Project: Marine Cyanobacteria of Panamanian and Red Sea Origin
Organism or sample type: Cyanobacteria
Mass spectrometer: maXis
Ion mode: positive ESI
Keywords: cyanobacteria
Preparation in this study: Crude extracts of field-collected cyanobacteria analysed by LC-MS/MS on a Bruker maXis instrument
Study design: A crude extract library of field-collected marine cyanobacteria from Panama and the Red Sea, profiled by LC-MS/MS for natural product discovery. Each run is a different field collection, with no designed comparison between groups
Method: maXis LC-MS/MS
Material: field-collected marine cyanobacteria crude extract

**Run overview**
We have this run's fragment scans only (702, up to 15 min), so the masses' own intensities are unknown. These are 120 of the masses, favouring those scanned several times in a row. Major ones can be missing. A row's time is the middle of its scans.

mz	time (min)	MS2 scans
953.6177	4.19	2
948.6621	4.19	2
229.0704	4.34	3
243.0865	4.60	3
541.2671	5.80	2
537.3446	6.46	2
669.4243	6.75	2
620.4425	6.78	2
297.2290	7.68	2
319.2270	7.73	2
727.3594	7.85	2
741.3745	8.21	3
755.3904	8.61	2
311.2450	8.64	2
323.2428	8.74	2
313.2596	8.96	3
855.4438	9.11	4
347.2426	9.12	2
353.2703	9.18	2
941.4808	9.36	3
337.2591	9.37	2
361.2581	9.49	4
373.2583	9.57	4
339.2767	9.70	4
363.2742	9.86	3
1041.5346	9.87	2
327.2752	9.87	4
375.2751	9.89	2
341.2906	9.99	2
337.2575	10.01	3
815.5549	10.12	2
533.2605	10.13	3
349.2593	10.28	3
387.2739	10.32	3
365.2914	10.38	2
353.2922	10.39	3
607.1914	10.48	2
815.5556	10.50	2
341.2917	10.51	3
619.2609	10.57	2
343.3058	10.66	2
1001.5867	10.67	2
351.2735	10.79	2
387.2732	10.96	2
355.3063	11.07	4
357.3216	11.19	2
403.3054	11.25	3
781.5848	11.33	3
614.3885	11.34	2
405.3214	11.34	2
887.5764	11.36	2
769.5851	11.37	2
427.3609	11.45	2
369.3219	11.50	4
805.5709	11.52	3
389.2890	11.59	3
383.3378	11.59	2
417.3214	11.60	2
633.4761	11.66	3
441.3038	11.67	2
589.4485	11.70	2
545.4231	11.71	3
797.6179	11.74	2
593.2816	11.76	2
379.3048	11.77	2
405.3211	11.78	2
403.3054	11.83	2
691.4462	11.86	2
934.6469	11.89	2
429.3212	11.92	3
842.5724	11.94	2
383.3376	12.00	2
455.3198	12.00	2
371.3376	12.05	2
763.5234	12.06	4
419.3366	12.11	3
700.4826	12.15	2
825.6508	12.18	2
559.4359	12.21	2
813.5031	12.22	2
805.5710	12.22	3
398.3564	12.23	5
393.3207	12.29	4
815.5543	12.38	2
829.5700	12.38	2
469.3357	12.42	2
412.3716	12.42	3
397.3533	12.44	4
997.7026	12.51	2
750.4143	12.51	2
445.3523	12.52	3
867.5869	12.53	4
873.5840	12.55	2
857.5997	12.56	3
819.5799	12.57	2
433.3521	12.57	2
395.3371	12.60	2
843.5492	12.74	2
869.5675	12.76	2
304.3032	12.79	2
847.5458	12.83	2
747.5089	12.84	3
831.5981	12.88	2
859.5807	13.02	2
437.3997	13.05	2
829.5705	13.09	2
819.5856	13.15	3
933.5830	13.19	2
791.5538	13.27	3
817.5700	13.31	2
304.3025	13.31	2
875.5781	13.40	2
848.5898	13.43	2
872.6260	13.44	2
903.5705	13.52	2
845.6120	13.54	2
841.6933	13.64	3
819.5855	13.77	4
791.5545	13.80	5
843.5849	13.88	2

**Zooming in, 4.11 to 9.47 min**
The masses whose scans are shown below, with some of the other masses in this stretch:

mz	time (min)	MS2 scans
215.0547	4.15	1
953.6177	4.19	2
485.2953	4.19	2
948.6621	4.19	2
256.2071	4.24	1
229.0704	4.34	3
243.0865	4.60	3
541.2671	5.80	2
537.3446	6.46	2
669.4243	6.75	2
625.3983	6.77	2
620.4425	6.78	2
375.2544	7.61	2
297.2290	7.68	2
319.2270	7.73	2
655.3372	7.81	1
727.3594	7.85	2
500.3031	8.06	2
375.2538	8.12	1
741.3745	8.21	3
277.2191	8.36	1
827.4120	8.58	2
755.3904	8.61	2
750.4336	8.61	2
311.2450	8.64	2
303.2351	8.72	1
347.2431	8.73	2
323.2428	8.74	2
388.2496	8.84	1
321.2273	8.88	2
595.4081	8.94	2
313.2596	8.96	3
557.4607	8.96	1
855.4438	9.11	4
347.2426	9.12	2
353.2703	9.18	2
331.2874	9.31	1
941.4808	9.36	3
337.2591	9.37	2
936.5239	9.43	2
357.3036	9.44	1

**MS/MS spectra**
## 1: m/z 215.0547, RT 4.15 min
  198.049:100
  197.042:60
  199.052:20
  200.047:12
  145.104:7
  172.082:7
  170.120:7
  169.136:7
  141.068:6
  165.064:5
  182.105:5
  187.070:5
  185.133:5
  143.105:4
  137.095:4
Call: [M+H]+ of C13H10OS; best candidate, uncertain: 9H-thioxanthene 10-oxide, O=S1c2ccccc2Cc2ccccc21.
Fragment ions: 197.042 C13H9S+ loss of H2O

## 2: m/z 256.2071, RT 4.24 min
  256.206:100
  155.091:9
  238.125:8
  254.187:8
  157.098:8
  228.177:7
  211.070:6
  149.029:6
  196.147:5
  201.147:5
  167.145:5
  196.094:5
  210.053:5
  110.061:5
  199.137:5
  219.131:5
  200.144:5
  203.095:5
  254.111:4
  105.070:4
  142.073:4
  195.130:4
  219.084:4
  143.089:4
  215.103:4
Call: Best ion formula, uncertain: C18H26N+.

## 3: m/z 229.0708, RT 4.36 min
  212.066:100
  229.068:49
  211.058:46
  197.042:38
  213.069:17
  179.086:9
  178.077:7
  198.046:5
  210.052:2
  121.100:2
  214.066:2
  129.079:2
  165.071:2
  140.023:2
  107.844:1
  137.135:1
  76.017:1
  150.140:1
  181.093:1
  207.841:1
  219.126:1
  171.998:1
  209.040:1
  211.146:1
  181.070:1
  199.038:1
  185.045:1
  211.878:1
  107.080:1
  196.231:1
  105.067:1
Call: Best ion formula, uncertain: C10H13O6+. Another ion of the same compound would help confirm this.
Fragment ions: 229.068 C10H13O6+ precursor; 211.058 C10H11O5+ loss of H2O

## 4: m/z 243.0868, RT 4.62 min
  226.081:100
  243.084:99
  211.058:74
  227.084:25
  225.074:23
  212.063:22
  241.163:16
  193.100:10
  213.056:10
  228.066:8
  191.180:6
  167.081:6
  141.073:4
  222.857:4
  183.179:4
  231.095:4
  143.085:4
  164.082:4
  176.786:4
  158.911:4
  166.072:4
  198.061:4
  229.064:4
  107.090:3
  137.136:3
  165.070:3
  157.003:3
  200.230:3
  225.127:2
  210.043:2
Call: Best ion formula, uncertain: C15H15OS+.
Fragment ions: 243.084 C15H15OS+ precursor; 225.074 C15H13S+ loss of H2O; 211.058 C14H11S+ loss of CH4O; 193.100 C15H13+ loss of H2OS

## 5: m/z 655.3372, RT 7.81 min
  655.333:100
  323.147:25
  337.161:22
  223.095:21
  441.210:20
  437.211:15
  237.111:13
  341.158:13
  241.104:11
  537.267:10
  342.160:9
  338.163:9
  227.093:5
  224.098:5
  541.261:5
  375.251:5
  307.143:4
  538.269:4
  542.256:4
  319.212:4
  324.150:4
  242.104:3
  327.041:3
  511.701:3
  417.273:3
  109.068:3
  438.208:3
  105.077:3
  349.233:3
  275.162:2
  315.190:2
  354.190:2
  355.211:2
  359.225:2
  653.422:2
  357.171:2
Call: [M+Na]+ of C31H52O13; best candidate, uncertain: COC(=O)C(OC(=O)C(OC(=O)C(OC(=O)C(OC(=O)C(OC(=O)C(O)C(C)C)C(C)C)C(C)C)C(C)C)C(C)C)C(C)C.
Fragment ions: 655.333 C31H52NaO13+ precursor; 437.211 C21H34NaO8+; 359.225 C22H31O4+; 349.233 C19H34NaO4+; 319.212 C16H31O6+; 315.190 C18H28NaO3+; 227.093 C11H15O5+
Possible structures for C31H52O13 [M+Na]+ (probability): COC(=O)C(OC(=O)C(OC(=O)C(OC(=O)C(OC(=O)C(OC(=O)C(O)C(C)C)C(C)C)C(C)C)C(C)C)C(C)C)C(C)C: 0.61; something else: 0.39

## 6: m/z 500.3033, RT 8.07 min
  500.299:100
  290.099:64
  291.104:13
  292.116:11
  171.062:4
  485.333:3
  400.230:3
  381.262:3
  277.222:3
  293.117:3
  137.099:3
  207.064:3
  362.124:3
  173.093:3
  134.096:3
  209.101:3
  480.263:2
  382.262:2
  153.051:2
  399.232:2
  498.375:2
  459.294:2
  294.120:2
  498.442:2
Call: Best ion formula, uncertain: C33H39N3Na+. Another ion of the same compound would help confirm this.
Fragment ions: 500.299 C33H39N3Na+ precursor; 381.262 C29H33+; 290.099 C22H12N+

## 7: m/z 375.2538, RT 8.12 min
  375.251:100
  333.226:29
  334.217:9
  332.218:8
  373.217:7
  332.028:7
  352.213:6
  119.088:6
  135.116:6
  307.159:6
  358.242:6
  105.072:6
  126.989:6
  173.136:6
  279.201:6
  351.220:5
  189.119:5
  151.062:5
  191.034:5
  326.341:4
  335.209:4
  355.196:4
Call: Best ion formula, uncertain: C23H35O4+. This scan alone may not settle the call.

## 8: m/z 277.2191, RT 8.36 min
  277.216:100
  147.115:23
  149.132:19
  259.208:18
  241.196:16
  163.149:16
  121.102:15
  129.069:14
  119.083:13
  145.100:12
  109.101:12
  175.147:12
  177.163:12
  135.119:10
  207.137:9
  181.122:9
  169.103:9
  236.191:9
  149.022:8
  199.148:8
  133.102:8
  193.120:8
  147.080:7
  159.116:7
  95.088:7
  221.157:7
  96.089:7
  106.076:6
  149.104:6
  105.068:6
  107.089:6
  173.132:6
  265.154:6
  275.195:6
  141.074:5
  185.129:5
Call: Best ion formula, uncertain: C18H29O2+. This scan alone may not settle the call.
Fragment ions: 277.216 C18H29O2+ precursor; 259.208 C18H27O+ loss of H2O; 241.196 C18H25+ loss of 2 H2O; 207.137 C13H19O2+ loss of C5H10; 199.148 C15H19+; 193.120 C12H17O2+ loss of C6H12; 181.122 C11H17O2+ loss of C7H12; 177.163 C13H21+; 175.147 C13H19+; 173.132 C13H17+; 163.149 C12H19+; 159.116 C12H15+; 149.132 C11H17+; 147.080 C10H11O+; 145.100 C11H13+; 135.119 C10H15+; 133.102 C10H13+; 129.069 C10H9+; 121.102 C9H13+; 109.101 C8H13+

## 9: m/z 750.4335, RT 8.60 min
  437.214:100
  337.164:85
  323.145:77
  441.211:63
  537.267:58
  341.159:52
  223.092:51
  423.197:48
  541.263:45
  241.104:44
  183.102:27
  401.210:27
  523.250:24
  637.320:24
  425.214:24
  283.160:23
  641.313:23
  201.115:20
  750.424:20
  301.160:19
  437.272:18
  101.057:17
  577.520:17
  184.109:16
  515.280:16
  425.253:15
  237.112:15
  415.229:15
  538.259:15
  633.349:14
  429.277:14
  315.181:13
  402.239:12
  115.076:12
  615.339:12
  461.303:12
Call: Best ion formula, uncertain: C36H64NO15+. Another ion of the same compound would help confirm this.
Fragment ions: 750.424 C36H64NO15+ precursor; 637.320 C33H49O12+; 633.349 C31H53O13+; 615.339 C31H51O12+; 515.280 C26H43O10+; 441.211 C22H33O9+; 437.272 C21H41O9+; 425.253 C23H37O7+; 425.214 C22H33O8+; 415.229 C21H35O8+; 401.210 C27H29O3+; 341.159 C17H25O7+; 337.164 C18H25O6+; 323.145 C24H19O+; 315.181 C16H27O6+; 301.160 C22H21O+; 241.104 C19H13+; 237.112 C13H17O4+; 183.102 C10H15O3+; 115.076 C6H11O2+

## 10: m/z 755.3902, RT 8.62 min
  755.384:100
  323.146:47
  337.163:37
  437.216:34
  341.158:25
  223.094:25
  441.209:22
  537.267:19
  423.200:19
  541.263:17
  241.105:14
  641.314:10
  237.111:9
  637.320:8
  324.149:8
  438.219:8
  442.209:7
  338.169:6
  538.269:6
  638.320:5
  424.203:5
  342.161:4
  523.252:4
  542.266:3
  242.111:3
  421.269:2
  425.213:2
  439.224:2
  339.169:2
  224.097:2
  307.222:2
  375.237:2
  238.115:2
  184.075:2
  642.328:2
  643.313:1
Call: Likely formula C36H60O15 ([M+Na]+, ion C36H60NaO15+). Class: Carboxylic acids and derivatives.
Fragment ions: 755.384 C36H60NaO15+ precursor; 421.269 C26H38NaO3+; 223.094 C10H16NaO4+
Possible structures for C36H60O15 [M+Na]+ (probability): COC(=O)C(OC(=O)C(OC(=O)C(OC(=O)C(OC(=O)C(OC(=O)C(OC(=O)C(O)C(C)C)C(C)C)C(C)C)C(C)C)C(C)C)C(C)C)C(C)C (in silico): 0.14; something else: 0.86

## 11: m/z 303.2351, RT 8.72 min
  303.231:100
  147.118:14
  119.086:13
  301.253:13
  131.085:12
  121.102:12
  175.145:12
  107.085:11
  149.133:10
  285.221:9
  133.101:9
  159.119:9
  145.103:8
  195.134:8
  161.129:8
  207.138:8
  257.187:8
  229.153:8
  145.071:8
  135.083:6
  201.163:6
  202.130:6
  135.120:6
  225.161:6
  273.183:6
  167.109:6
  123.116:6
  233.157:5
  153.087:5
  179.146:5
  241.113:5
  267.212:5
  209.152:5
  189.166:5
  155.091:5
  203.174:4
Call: Best ion formula, uncertain: C20H31O2+.
Fragment ions: 303.231 C20H31O2+ precursor; 285.221 C20H29O+ loss of H2O; 273.183 C18H25O2+ loss of C2H6; 267.212 C20H27+ loss of 2 H2O; 257.187 C18H25O+ loss of C2H6O; 225.161 C17H21+; 209.152 C13H21O2+ loss of C7H10; 207.138 C13H19O2+ loss of C7H12; 201.163 C15H21+; 149.133 C11H17+; 147.118 C11H15+; 145.103 C11H13+; 133.101 C10H13+; 131.085 C10H11+; 123.116 C9H15+; 121.102 C9H13+; 119.086 C9H11+; 107.085 C8H11+

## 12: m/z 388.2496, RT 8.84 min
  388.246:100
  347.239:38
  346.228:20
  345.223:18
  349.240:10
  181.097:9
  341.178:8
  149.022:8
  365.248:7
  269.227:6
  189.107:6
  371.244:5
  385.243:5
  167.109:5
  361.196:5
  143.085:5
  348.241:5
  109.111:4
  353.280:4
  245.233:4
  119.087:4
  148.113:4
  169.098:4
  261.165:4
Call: Best ion formula, uncertain: C21H35NNaO4+. Another ion of the same compound would help confirm this.
Fragment ions: 388.246 C21H35NNaO4+ precursor; 349.240 C21H33O4+ loss of H2NNa; 261.165 C20H21+; 148.113 C10H14N+; 143.085 C11H11+; 119.087 C9H11+

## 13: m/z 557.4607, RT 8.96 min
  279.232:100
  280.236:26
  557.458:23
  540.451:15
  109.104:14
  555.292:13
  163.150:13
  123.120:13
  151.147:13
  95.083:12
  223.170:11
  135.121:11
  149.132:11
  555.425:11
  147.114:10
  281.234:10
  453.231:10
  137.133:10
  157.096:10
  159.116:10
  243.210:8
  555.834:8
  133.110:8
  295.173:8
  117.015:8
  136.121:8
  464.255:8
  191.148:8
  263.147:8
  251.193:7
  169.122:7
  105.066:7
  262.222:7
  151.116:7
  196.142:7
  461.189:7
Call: Composition C36H61O4+; not identified further. This scan alone may not settle the call.
Fragment ions: 557.458 C36H61O4+ precursor; 295.173 C20H23O2+; 279.232 C18H31O2+; 243.210 C18H27+; 223.170 C14H23O2+; 169.122 C10H17O2+; 163.150 C12H19+; 159.116 C12H15+; 151.147 C11H19+; 149.132 C11H17+; 137.133 C10H17+

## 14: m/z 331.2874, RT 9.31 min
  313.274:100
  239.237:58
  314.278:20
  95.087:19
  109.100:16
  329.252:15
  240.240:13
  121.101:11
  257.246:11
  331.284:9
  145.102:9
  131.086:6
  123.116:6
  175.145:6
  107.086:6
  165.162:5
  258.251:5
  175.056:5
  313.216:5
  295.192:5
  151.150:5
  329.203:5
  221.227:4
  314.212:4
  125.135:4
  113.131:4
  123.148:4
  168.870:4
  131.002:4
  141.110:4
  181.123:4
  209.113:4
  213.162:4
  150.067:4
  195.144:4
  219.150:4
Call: Tentatively the lipid MG 16:0 (C19H38O4, [M+H]+).
Fragment ions: 331.284 C19H39O4+ precursor; 313.274 C19H37O3+ loss of H2O; 257.246 C16H33O2+ loss of C3H6O2; 239.237 C16H31O+ loss of C3H8O3; 221.227 C16H29+; 165.162 C12H21+; 151.150 C11H19+; 145.102 C11H13+; 131.086 C10H11+; 123.116 C9H15+; 121.101 C9H13+; 113.131 C8H17+; 109.100 C8H13+; 107.086 C8H11+; 95.087 C7H11+

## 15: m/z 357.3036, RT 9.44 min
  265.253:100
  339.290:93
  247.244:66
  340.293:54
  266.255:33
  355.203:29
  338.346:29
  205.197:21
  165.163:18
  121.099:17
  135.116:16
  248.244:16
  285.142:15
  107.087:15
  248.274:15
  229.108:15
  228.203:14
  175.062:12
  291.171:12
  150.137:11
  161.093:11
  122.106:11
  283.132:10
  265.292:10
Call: Best ion formula, uncertain: C21H41O4+.

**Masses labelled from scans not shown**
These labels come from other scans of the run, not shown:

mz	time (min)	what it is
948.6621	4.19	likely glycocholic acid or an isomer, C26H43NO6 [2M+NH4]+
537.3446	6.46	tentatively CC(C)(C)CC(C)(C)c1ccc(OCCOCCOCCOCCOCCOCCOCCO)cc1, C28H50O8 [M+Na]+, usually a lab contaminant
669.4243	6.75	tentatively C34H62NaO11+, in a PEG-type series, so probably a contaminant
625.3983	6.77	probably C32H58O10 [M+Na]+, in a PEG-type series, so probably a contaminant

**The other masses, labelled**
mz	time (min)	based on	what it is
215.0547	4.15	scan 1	tentatively 9H-thioxanthene 10-oxide, C13H10OS [M+H]+
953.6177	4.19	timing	probably [2M+Na]+ of the molecule that gives 948.6621 (likely glycocholic acid or an isomer)
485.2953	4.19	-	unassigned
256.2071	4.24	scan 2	tentatively C18H26N+
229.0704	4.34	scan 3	tentatively C10H13O6+
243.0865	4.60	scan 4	tentatively C15H15OS+
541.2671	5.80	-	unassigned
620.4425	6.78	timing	probably [M+NH4]+ of the molecule that gives 625.3983 (C32H58O10), in a PEG-type series, so probably a contaminant
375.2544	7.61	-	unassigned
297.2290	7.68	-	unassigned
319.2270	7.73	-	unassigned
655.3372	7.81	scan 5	tentatively COC(=O)C(OC(=O)C(OC(=O)C(OC(=O)C(OC(=O)C(OC(=O)C(O)C(C)C)C(C)C)C(C)C)C(C)C)C(C)C)C(C)C, C31H52O13 [M+Na]+
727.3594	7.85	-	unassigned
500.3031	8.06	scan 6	tentatively C33H39N3Na+
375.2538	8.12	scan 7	tentatively C23H35O4+
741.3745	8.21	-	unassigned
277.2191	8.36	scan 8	tentatively C18H29O2+
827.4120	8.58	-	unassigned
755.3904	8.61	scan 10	probably C36H60O15 [M+Na]+
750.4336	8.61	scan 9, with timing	probably [M+NH4]+ of the molecule that gives 755.3904 (C36H60O15)
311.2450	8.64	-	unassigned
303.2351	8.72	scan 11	tentatively C20H31O2+
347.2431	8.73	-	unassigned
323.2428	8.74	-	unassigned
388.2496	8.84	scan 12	tentatively C21H35NNaO4+
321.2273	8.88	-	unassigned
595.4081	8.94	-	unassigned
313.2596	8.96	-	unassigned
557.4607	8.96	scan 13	probably C36H61O4+
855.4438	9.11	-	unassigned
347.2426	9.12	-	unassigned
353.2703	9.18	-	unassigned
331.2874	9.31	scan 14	tentatively MG 16:0, C19H38O4 [M+H]+
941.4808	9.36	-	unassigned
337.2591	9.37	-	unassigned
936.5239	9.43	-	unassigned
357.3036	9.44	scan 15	tentatively C21H41O4+

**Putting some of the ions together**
- At 4.19 min, 2 masses probably come from one molecule, likely glycocholic acid or an isomer (C26H43NO6): 948.6621 [2M+NH4]+ and 953.6177 [2M+Na]+.
- At 6.77 min, 2 masses probably come from one molecule, C32H58O10, in a PEG-type series, so probably a contaminant: 625.3983 [M+Na]+ and 620.4425 [M+NH4]+.
- At 8.61 min, 2 masses probably come from one molecule, C36H60O15: 755.3904 [M+Na]+ and 750.4336 [M+NH4]+.